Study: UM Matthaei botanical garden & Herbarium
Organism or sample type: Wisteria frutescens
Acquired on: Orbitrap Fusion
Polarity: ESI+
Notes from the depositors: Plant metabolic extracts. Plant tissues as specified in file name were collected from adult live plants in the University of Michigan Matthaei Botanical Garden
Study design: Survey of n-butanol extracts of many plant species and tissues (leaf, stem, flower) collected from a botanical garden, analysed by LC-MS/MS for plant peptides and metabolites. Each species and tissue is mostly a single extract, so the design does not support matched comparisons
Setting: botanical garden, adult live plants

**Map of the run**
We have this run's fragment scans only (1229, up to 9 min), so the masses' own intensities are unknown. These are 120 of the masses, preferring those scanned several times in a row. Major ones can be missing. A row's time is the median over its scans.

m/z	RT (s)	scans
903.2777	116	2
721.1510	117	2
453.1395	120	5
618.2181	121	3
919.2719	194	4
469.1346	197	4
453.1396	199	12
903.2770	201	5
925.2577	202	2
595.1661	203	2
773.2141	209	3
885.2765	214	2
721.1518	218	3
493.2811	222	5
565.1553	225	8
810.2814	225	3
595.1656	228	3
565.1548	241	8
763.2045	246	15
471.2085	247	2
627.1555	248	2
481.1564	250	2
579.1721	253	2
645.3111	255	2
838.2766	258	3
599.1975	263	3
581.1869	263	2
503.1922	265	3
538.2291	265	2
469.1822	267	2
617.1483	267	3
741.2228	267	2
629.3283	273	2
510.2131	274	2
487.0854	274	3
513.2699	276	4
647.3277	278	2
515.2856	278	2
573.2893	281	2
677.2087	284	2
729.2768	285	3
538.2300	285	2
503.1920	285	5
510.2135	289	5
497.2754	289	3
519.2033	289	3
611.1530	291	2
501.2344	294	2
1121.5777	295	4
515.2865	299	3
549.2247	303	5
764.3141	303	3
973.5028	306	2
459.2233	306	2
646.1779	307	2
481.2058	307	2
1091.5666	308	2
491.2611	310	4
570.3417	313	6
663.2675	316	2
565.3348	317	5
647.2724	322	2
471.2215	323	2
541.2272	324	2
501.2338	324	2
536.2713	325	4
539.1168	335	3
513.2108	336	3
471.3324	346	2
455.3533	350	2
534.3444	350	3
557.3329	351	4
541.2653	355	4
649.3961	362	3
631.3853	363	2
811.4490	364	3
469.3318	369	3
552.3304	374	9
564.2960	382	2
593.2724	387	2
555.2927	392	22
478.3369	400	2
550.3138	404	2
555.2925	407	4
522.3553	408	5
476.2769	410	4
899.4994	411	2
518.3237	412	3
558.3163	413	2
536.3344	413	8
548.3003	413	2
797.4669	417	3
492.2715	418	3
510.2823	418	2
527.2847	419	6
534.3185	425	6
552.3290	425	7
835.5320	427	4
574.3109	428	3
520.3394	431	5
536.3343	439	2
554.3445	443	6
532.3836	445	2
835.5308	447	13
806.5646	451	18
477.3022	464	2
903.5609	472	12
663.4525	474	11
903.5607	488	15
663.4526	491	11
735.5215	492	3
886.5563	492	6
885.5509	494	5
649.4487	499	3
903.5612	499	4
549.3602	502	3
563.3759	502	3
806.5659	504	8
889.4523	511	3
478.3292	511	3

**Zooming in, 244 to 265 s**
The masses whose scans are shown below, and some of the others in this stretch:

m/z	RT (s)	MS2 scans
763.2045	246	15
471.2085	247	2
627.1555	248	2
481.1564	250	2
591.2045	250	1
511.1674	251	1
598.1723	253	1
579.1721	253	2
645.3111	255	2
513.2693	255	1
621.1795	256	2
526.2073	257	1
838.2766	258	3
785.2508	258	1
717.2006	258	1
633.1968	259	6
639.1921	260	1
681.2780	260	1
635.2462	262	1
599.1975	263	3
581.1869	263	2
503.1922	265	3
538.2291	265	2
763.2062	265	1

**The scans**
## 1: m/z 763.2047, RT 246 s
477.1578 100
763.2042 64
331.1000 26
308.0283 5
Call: Clitorin, CC1OC(OCC2OC(Oc3c(-c4ccc(O)cc4)oc4cc(O)cc(O)c4c3=O)C(OC3OC(C)C(O)C(O)C3O)C(O)C2O)C(O)C(O)C1O or a close isomer (C33H40O19, [M+Na]+).
Chance of each structure for C33H40O19 [M+Na]+: Clitorin, CC1OC(OCC2OC(Oc3c(-c4ccc(O)cc4)oc4cc(O)cc(O)c4c3=O)C(OC3OC(C)C(O)C(O)C3O)C(O)C2O)C(O)C(O)C1O 22%; CC1OC(OCC2OC(Oc3c(-c4ccc(O)cc4)oc4cc(O)cc(O)c4c3=O)C(O)C(OC3OC(C)C(O)C(O)C3O)C2O)C(O)C(O)C1O 9%; none of these 69%

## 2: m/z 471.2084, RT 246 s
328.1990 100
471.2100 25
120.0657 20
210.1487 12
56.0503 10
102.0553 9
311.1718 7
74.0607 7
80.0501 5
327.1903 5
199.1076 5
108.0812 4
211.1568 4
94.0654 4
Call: Fragments with one fitting formula: 120.0657 C4H10NO3+, 102.0553 C4H8NO2+, 74.0607 C3H8NO+, 56.0503 C3H6N+.

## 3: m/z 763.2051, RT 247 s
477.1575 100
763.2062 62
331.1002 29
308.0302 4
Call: Clitorin, CC1OC(OCC2OC(Oc3c(-c4ccc(O)cc4)oc4cc(O)cc(O)c4c3=O)C(OC3OC(C)C(O)C(O)C3O)C(O)C2O)C(O)C(O)C1O or a close isomer (C33H40O19, [M+Na]+).
Chance of each structure for C33H40O19 [M+Na]+: Clitorin, CC1OC(OCC2OC(Oc3c(-c4ccc(O)cc4)oc4cc(O)cc(O)c4c3=O)C(OC3OC(C)C(O)C(O)C3O)C(O)C2O)C(O)C(O)C1O 21%; CC1OC(OCC2OC(Oc3c(-c4ccc(O)cc4)oc4cc(O)cc(O)c4c3=O)C(O)C(OC3OC(C)C(O)C(O)C3O)C2O)C(O)C(O)C1O 9%; none of these 70%

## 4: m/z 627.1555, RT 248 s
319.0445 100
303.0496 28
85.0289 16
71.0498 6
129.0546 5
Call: Ion formula C27H31O17+; adduct and structure open.
Assigned peaks: 319.0445 C15H11O8+; 303.0496 C15H11O7+; 129.0546 C6H9O3+; 85.0289 C4H5O2+; 71.0498 C4H7O+

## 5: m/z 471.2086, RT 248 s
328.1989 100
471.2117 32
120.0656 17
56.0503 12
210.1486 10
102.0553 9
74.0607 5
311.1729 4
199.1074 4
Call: Best ion formula, uncertain: C25H31N2O7+. This scan alone may not settle the call.

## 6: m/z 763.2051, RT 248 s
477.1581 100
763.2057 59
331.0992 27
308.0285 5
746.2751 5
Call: Clitorin, CC1OC(OCC2OC(Oc3c(-c4ccc(O)cc4)oc4cc(O)cc(O)c4c3=O)C(OC3OC(C)C(O)C(O)C3O)C(O)C2O)C(O)C(O)C1O or a close isomer (C33H40O19, [M+Na]+). Class: Flavonoids.
Chance of each structure for C33H40O19 [M+Na]+: Clitorin, CC1OC(OCC2OC(Oc3c(-c4ccc(O)cc4)oc4cc(O)cc(O)c4c3=O)C(OC3OC(C)C(O)C(O)C3O)C(O)C2O)C(O)C(O)C1O 21%; CC1OC(OCC2OC(Oc3c(-c4ccc(O)cc4)oc4cc(O)cc(O)c4c3=O)C(O)C(OC3OC(C)C(O)C(O)C3O)C2O)C(O)C(O)C1O 9%; none of these 70%
Assigned peaks: 763.2057 precursor; 331.0992 C12H20NaO9+

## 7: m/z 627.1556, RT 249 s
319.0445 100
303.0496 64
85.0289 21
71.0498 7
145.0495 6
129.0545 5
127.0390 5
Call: Ion formula C27H31O17+; adduct and structure open.
Assigned peaks: 319.0445 C15H11O8+; 303.0496 C15H11O7+; 145.0495 C6H9O4+; 129.0545 C6H9O3+; 127.0390 C6H7O3+; 85.0289 C4H5O2+; 71.0498 C4H7O+

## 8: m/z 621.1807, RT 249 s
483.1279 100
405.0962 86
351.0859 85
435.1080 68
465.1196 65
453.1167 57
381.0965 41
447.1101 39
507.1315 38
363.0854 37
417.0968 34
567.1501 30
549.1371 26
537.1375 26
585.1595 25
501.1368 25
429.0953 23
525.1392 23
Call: Ion C29H33O15+, likely [M+H]+ of C29H32O15; structure open.
Assigned peaks: 585.1595 C29H29O13+ (loss of 2 H2O); 567.1501 C29H27O12+ (loss of 3 H2O); 549.1371 C29H25O11+; 537.1375 C28H25O11+; 525.1392 C27H25O11+; 501.1368 C25H25O11+; 483.1279 C25H23O10+; 453.1167 C24H21O9+; 447.1101 C18H23O13+; 381.0965 C21H17O7+; 363.0854 C21H15O6+; 351.0859 C20H15O6+

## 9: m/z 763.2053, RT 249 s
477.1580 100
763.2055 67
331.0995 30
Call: Clitorin, CC1OC(OCC2OC(Oc3c(-c4ccc(O)cc4)oc4cc(O)cc(O)c4c3=O)C(OC3OC(C)C(O)C(O)C3O)C(O)C2O)C(O)C(O)C1O or a close isomer (C33H40O19, [M+Na]+).
Chance of each structure for C33H40O19 [M+Na]+: Clitorin, CC1OC(OCC2OC(Oc3c(-c4ccc(O)cc4)oc4cc(O)cc(O)c4c3=O)C(OC3OC(C)C(O)C(O)C3O)C(O)C2O)C(O)C(O)C1O 21%; CC1OC(OCC2OC(Oc3c(-c4ccc(O)cc4)oc4cc(O)cc(O)c4c3=O)C(O)C(OC3OC(C)C(O)C(O)C3O)C2O)C(O)C(O)C1O 9%; none of these 70%
Assigned peaks: 763.2055 precursor; 331.0995 C12H20NaO9+

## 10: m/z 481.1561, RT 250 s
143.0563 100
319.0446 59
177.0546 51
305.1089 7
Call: Ion C20H25N4O10+, likely [M+H]+ of C20H24N4O10; structure open.
Chance of each structure for C20H24N4O10 [M+H]+: COc1cc(C=CC(=O)OCC2OC(Oc3c(N)nc(N)[nH]c3=O)C(O)C(O)C2O)ccc1O (in silico) 9%; COc1cc(C=CC(=O)OC2C(CO)OC(Oc3c(N)nc(N)[nH]c3=O)C(O)C2O)ccc1O (in silico) 4%; none of these 87%
Assigned peaks: 319.0446 C15H11O8+; 305.1089 C10H17N4O7+; 177.0546 C10H9O3+; 143.0563 C4H7N4O2+

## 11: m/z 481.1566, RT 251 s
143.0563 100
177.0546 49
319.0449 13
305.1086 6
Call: Ion C20H25N4O10+, likely [M+H]+ of C20H24N4O10; structure open.
Assigned peaks: 319.0449 C15H11O8+; 305.1086 C10H17N4O7+; 177.0546 C10H9O3+; 143.0563 C4H7N4O2+

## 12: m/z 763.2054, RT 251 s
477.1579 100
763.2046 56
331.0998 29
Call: [M+Na]+ of C33H40O19. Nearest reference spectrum Clitorin, CC1OC(OCC2OC(Oc3c(-c4ccc(O)cc4)oc4cc(O)cc(O)c4c3=O)C(OC3OC(C)C(O)C(O)C3O)C(O)C2O)C(O)C(O)C1O; the fit is partial, so an isomer is as likely.
Assigned peaks: 763.2046 precursor; 331.0998 C12H20NaO9+

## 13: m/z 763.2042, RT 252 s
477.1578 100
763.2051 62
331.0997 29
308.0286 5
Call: Clitorin, CC1OC(OCC2OC(Oc3c(-c4ccc(O)cc4)oc4cc(O)cc(O)c4c3=O)C(OC3OC(C)C(O)C(O)C3O)C(O)C2O)C(O)C(O)C1O or a close isomer (C33H40O19, [M+Na]+).
Chance of each structure for C33H40O19 [M+Na]+: Clitorin, CC1OC(OCC2OC(Oc3c(-c4ccc(O)cc4)oc4cc(O)cc(O)c4c3=O)C(OC3OC(C)C(O)C(O)C3O)C(O)C2O)C(O)C(O)C1O 22%; CC1OC(OCC2OC(Oc3c(-c4ccc(O)cc4)oc4cc(O)cc(O)c4c3=O)C(O)C(OC3OC(C)C(O)C(O)C3O)C2O)C(O)C(O)C1O 9%; none of these 69%
Assigned peaks: 763.2051 precursor; 331.0997 C12H20NaO9+

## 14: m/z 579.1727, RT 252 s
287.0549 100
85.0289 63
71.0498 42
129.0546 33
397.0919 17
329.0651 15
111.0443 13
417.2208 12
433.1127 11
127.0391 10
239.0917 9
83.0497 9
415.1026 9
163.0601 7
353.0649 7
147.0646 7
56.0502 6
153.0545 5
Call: Level 3: C27H30O14 | [M+H]+ | Kaempferitrin or isomer | CC1OC(Oc2cc(O)c3c(=O)c(OC4OC(C)C(O)C(O)C4O)c(-c4ccc(O)cc4)oc3c2)C(O)C(O)C1O.
Assigned peaks: 433.1127 C21H21O10+; 287.0549 C15H11O6+; 147.0646 C6H11O4+; 129.0546 C6H9O3+; 85.0289 C4H5O2+; 71.0498 C4H7O+

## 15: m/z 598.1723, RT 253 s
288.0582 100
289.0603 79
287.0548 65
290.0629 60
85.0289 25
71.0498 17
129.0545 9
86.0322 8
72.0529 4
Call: Fragments with one fitting formula: 85.0289 C4H5O2+, 71.0498 C4H7O+.

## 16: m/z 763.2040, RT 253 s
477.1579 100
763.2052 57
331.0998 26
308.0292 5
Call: [M+Na]+ of C33H40O19. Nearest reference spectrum Clitorin, CC1OC(OCC2OC(Oc3c(-c4ccc(O)cc4)oc4cc(O)cc(O)c4c3=O)C(OC3OC(C)C(O)C(O)C3O)C(O)C2O)C(O)C(O)C1O; the fit is partial, so an isomer is as likely.
Assigned peaks: 763.2052 precursor; 331.0998 C12H20NaO9+

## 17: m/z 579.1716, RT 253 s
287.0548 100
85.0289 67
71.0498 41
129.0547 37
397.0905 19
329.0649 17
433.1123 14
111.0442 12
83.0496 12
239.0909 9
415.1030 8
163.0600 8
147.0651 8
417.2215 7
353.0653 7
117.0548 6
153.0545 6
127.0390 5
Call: C27H30O14, [M+H]+: Kaempferitrin or an isomer (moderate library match). CC1OC(Oc2cc(O)c3c(=O)c(OC4OC(C)C(O)C(O)C4O)c(-c4ccc(O)cc4)oc3c2)C(O)C(O)C1O.
Assigned peaks: 433.1123 C21H21O10+; 287.0548 C15H11O6+; 147.0651 C6H11O4+; 129.0547 C6H9O3+; 85.0289 C4H5O2+; 71.0498 C4H7O+

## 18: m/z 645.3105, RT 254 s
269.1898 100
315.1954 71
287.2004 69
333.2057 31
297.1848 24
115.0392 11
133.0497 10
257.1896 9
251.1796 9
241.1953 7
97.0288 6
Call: Ion formula C31H49O14+; adduct and structure open.
Assigned peaks: 333.2057 C20H29O4+; 315.1954 C20H27O3+; 297.1848 C20H25O2+; 287.2004 C19H27O2+; 269.1898 C19H25O+; 257.1896 C18H25O+; 251.1796 C19H23+; 241.1953 C18H25+; 133.0497 C5H9O4+; 115.0392 C5H7O3+; 97.0288 C5H5O2+

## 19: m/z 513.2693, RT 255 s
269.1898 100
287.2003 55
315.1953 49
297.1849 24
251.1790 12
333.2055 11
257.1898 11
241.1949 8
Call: Ion C26H41O10+, likely [M+H]+ of C26H40O10; structure open.
Assigned peaks: 333.2055 C20H29O4+; 315.1953 C20H27O3+; 287.2003 C19H27O2+; 269.1898 C19H25O+; 257.1898 C18H25O+; 251.1790 C19H23+; 241.1949 C18H25+

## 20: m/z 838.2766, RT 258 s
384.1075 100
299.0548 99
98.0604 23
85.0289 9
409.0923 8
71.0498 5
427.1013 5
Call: Fragments with one fitting formula: 85.0289 C4H5O2+, 71.0498 C4H7O+.

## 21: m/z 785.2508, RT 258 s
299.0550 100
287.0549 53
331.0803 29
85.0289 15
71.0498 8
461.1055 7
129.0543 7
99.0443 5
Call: Best ion formula, uncertain: C35H45O20+.
Chance of each structure for C35H44O20 [M+H]+: COc1cc(O)c2c(=O)c(OC3OC(COC4OC(C)C(OC5OC(C)C(O)C(O)C5O)C(O)C4O)C(O)C(O)C3O)c(-c3ccc(O)c(OC)c3)oc2c1 11%; COc1cc(O)c2c(=O)c(OC3OC(COC4OC(C)C(O)C(OC5OC(C)C(O)C(O)C5O)C4O)C(O)C(O)C3O)c(-c3ccc(O)c(OC)c3)oc2c1 5%; none of these 84%
Assigned peaks: 461.1055 C22H21O11+; 331.0803 C17H15O7+; 299.0550 C16H11O6+; 287.0549 C15H11O6+; 129.0543 C6H9O3+; 99.0443 C5H7O2+; 85.0289 C4H5O2+; 71.0498 C4H7O+

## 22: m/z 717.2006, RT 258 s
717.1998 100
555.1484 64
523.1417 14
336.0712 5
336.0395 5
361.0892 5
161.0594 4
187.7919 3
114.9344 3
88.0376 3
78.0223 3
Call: Ion formula C32H38NaO17+; adduct and structure open.
Assigned peaks: 717.1998 precursor; 555.1484 C26H28NaO12+; 161.0594 C10H9O2+

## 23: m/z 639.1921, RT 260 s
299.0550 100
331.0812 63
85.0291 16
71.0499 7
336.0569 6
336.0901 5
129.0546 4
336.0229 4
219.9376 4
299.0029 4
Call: [M+H]+ of C29H34O16; probably Ombuoside, COc1cc(O)c2c(=O)c(OC3OC(COC4OC(C)C(O)C(O)C4O)C(O)C(O)C3O)c(-c3ccc(OC)c(O)c3)oc2c1 or a near isomer.
Assigned peaks: 331.0812 C17H15O7+; 299.0550 C16H11O6+; 299.0029 C11H7O10+; 129.0546 C6H9O3+; 85.0291 C4H5O2+; 71.0499 C4H7O+

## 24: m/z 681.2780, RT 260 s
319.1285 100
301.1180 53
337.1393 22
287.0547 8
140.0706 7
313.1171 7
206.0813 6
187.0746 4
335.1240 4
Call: Formula candidates: C39H41N2O9+, score 0.26; C34H41N4O11+, score 0.09.

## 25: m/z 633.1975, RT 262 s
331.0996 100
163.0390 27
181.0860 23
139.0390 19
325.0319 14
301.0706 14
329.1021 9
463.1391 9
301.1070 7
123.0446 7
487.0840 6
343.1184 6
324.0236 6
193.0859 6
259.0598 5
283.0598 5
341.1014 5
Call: Ion formula C34H33O12+; adduct and structure open. This scan alone may not settle the call.

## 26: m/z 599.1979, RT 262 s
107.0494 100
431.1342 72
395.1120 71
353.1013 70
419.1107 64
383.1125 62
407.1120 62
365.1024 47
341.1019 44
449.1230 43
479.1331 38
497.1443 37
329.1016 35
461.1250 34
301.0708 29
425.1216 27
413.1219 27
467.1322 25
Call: Likely Phloretin + C-Hex, C-Hex, O=C(CCc1ccc(O)cc1)c1c(O)c(C2OC(CO)C(O)C(O)C2O)c(O)c(C2OC(CO)C(O)C(O)C2O)c1O (C27H34O15, [M+H]+).
Chance of each structure for C27H34O15 [M+H]+: Phloretin + C-Hex, C-Hex, O=C(CCc1ccc(O)cc1)c1c(O)c(C2OC(CO)C(O)C(O)C2O)c(O)c(C2OC(CO)C(O)C(O)C2O)c1O 75%; O=C(CCc1cc(C2OC(CO)C(O)C(O)C2O)c(O)c(C2OC(CO)C(O)C(O)C2O)c1)c1c(O)cc(O)cc1O 4%; none of these 21%
Assigned peaks: 497.1443 C26H25O10+; 479.1331 C26H23O9+; 467.1322 C25H23O9+; 449.1230 C25H21O8+; 431.1342 C22H23O9+; 419.1107 C24H19O7+; 341.1019 C19H17O6+; 329.1016 C18H17O6+; 301.0708 C16H13O6+; 107.0494 C7H7O+ hydroxybenzyl

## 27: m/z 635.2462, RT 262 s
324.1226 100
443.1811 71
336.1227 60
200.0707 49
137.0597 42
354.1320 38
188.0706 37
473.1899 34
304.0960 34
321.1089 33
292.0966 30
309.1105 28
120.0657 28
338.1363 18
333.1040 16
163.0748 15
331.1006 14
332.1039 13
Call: Ion C33H40NaO11+, likely [M+Na]+ of C33H40O11; structure open. This ion alone may not settle the call.
Assigned peaks: 443.1811 C26H28NaO5+; 354.1320 C17H22O8+•; 338.1363 C17H22O7+•; 336.1227 C17H20O7+•; 324.1226 C16H20O7+•; 321.1089 C18H18NaO4+; 304.0960 C16H16O6+•; 163.0748 C10H11O2+; 137.0597 C8H9O2+

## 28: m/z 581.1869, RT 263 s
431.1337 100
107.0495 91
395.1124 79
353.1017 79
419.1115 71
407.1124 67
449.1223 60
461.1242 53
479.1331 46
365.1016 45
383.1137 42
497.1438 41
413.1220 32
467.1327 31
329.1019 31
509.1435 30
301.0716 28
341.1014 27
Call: Elutes with scan 26, and the two masses fit one molecule, C27H34O15, as [M+H]+ there and [M+H-H2O]+ here. That would make the ion C27H33O14+.
Assigned peaks: 509.1435 C27H25O10+; 497.1438 C26H25O10+; 479.1331 C26H23O9+; 467.1327 C25H23O9+; 461.1242 C26H21O8+; 449.1223 C25H21O8+; 431.1337 C22H23O9+; 419.1115 C24H19O7+; 383.1137 C21H19O7+; 353.1017 C20H17O6+; 341.1014 C19H17O6+; 329.1019 C18H17O6+; 107.0495 C7H7O+

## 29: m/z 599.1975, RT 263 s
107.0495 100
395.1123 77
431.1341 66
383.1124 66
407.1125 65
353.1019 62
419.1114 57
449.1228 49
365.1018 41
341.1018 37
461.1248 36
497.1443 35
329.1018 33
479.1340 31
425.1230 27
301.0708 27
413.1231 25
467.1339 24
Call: Likely Phloretin + C-Hex, C-Hex, O=C(CCc1ccc(O)cc1)c1c(O)c(C2OC(CO)C(O)C(O)C2O)c(O)c(C2OC(CO)C(O)C(O)C2O)c1O (C27H34O15, [M+H]+). Class: Linear 1,3-diarylpropanoids.
Chance of each structure for C27H34O15 [M+H]+: Phloretin + C-Hex, C-Hex, O=C(CCc1ccc(O)cc1)c1c(O)c(C2OC(CO)C(O)C(O)C2O)c(O)c(C2OC(CO)C(O)C(O)C2O)c1O 75%; O=C(CCc1cc(C2OC(CO)C(O)C(O)C2O)c(O)c(C2OC(CO)C(O)C(O)C2O)c1)c1c(O)cc(O)cc1O 4%; none of these 21%
Assigned peaks: 497.1443 C26H25O10+; 479.1340 C26H23O9+; 467.1339 C25H23O9+; 449.1228 C25H21O8+; 431.1341 C22H23O9+; 419.1114 C24H19O7+; 341.1018 C19H17O6+; 329.1018 C18H17O6+; 301.0708 C16H13O6+; 107.0495 C7H7O+ hydroxybenzyl

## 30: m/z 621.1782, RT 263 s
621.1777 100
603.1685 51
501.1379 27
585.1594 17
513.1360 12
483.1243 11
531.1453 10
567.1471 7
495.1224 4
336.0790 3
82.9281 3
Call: [M+Na]+ of C27H34O15; best candidate, uncertain: Phloretin + C-Hex, C-Hex, O=C(CCc1ccc(O)cc1)c1c(O)c(C2OC(CO)C(O)C(O)C2O)c(O)c(C2OC(CO)C(O)C(O)C2O)c1O. Class: Linear 1,3-diarylpropanoids.
Chance of each structure for C27H34O15 [M+Na]+: Phloretin + C-Hex, C-Hex, O=C(CCc1ccc(O)cc1)c1c(O)c(C2OC(CO)C(O)C(O)C2O)c(O)c(C2OC(CO)C(O)C(O)C2O)c1O 51%; O=C(CCc1cc(C2OC(CO)C(O)C(O)C2O)c(O)c(C2OC(CO)C(O)C(O)C2O)c1)c1c(O)cc(O)cc1O 8%; O=C(CCc1ccc(O)c(C2OC(CO)C(O)C(O)C2O)c1C1OC(CO)C(O)C(O)C1O)c1c(O)cc(O)cc1O 6%; O=C(CCc1cccc(O)c1)c1c(O)c(C2OC(CO)C(O)C(O)C2O)c(O)c(C2OC(CO)C(O)C(O)C2O)c1O (in silico) 5%; none of these 30%
Assigned peaks: 621.1777 precursor; 603.1685 C27H32NaO14+ (loss of H2O); 531.1453 C24H28NaO12+ (loss of C3H6O3); 483.1243 C23H24NaO10+

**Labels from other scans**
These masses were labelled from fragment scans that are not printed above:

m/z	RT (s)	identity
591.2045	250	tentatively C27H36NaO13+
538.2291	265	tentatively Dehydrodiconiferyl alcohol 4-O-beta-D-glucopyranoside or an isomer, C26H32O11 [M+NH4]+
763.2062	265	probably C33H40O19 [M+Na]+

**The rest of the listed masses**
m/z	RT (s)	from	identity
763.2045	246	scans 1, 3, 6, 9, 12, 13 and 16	Clitorin or an isomer, C33H40O19 [M+Na]+
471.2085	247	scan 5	tentatively C25H31N2O7+
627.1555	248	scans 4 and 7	C27H31O17+
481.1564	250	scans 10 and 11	probably C20H24N4O10 [M+H]+
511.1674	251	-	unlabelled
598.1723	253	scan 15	unlabelled
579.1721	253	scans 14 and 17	tentatively Kaempferitrin or an isomer, C27H30O14 [M+H]+
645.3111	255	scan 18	C31H49O14+
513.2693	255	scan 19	probably C26H40O10 [M+H]+
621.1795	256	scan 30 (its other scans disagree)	tentatively Phloretin + C-Hex, C-Hex, C27H34O15 [M+Na]+
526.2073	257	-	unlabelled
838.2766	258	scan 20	unlabelled
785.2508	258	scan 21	tentatively C35H45O20+
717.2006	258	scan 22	C32H38NaO17+
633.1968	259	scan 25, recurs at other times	probably C34H33O12+ (perhaps background, or a peak's tail)
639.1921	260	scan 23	likely Ombuoside or an isomer, C29H34O16 [M+H]+
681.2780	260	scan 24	unlabelled
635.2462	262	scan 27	probably C33H40O11 [M+Na]+
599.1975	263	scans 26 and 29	likely Phloretin + C-Hex, C-Hex, C27H34O15 [M+H]+
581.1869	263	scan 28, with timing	probably [M+H-H2O]+ of the molecule that gives 599.1975 (likely Phloretin + C-Hex, C-Hex)
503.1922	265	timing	probably [M+H-H2O]+ of the molecule that gives 538.2291 (C26H32O11)

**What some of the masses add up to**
- At 263 s, 2 masses probably come from one molecule, likely Phloretin + C-Hex, C-Hex (C27H34O15): 599.1975 [M+H]+ and 581.1869 [M+H-H2O]+.
- At 265 s, 2 masses probably come from one molecule, tentatively Dehydrodiconiferyl alcohol 4-O-beta-D-glucopyranoside or an isomer (C26H32O11): 538.2291 [M+NH4]+ and 503.1922 [M+H-H2O]+.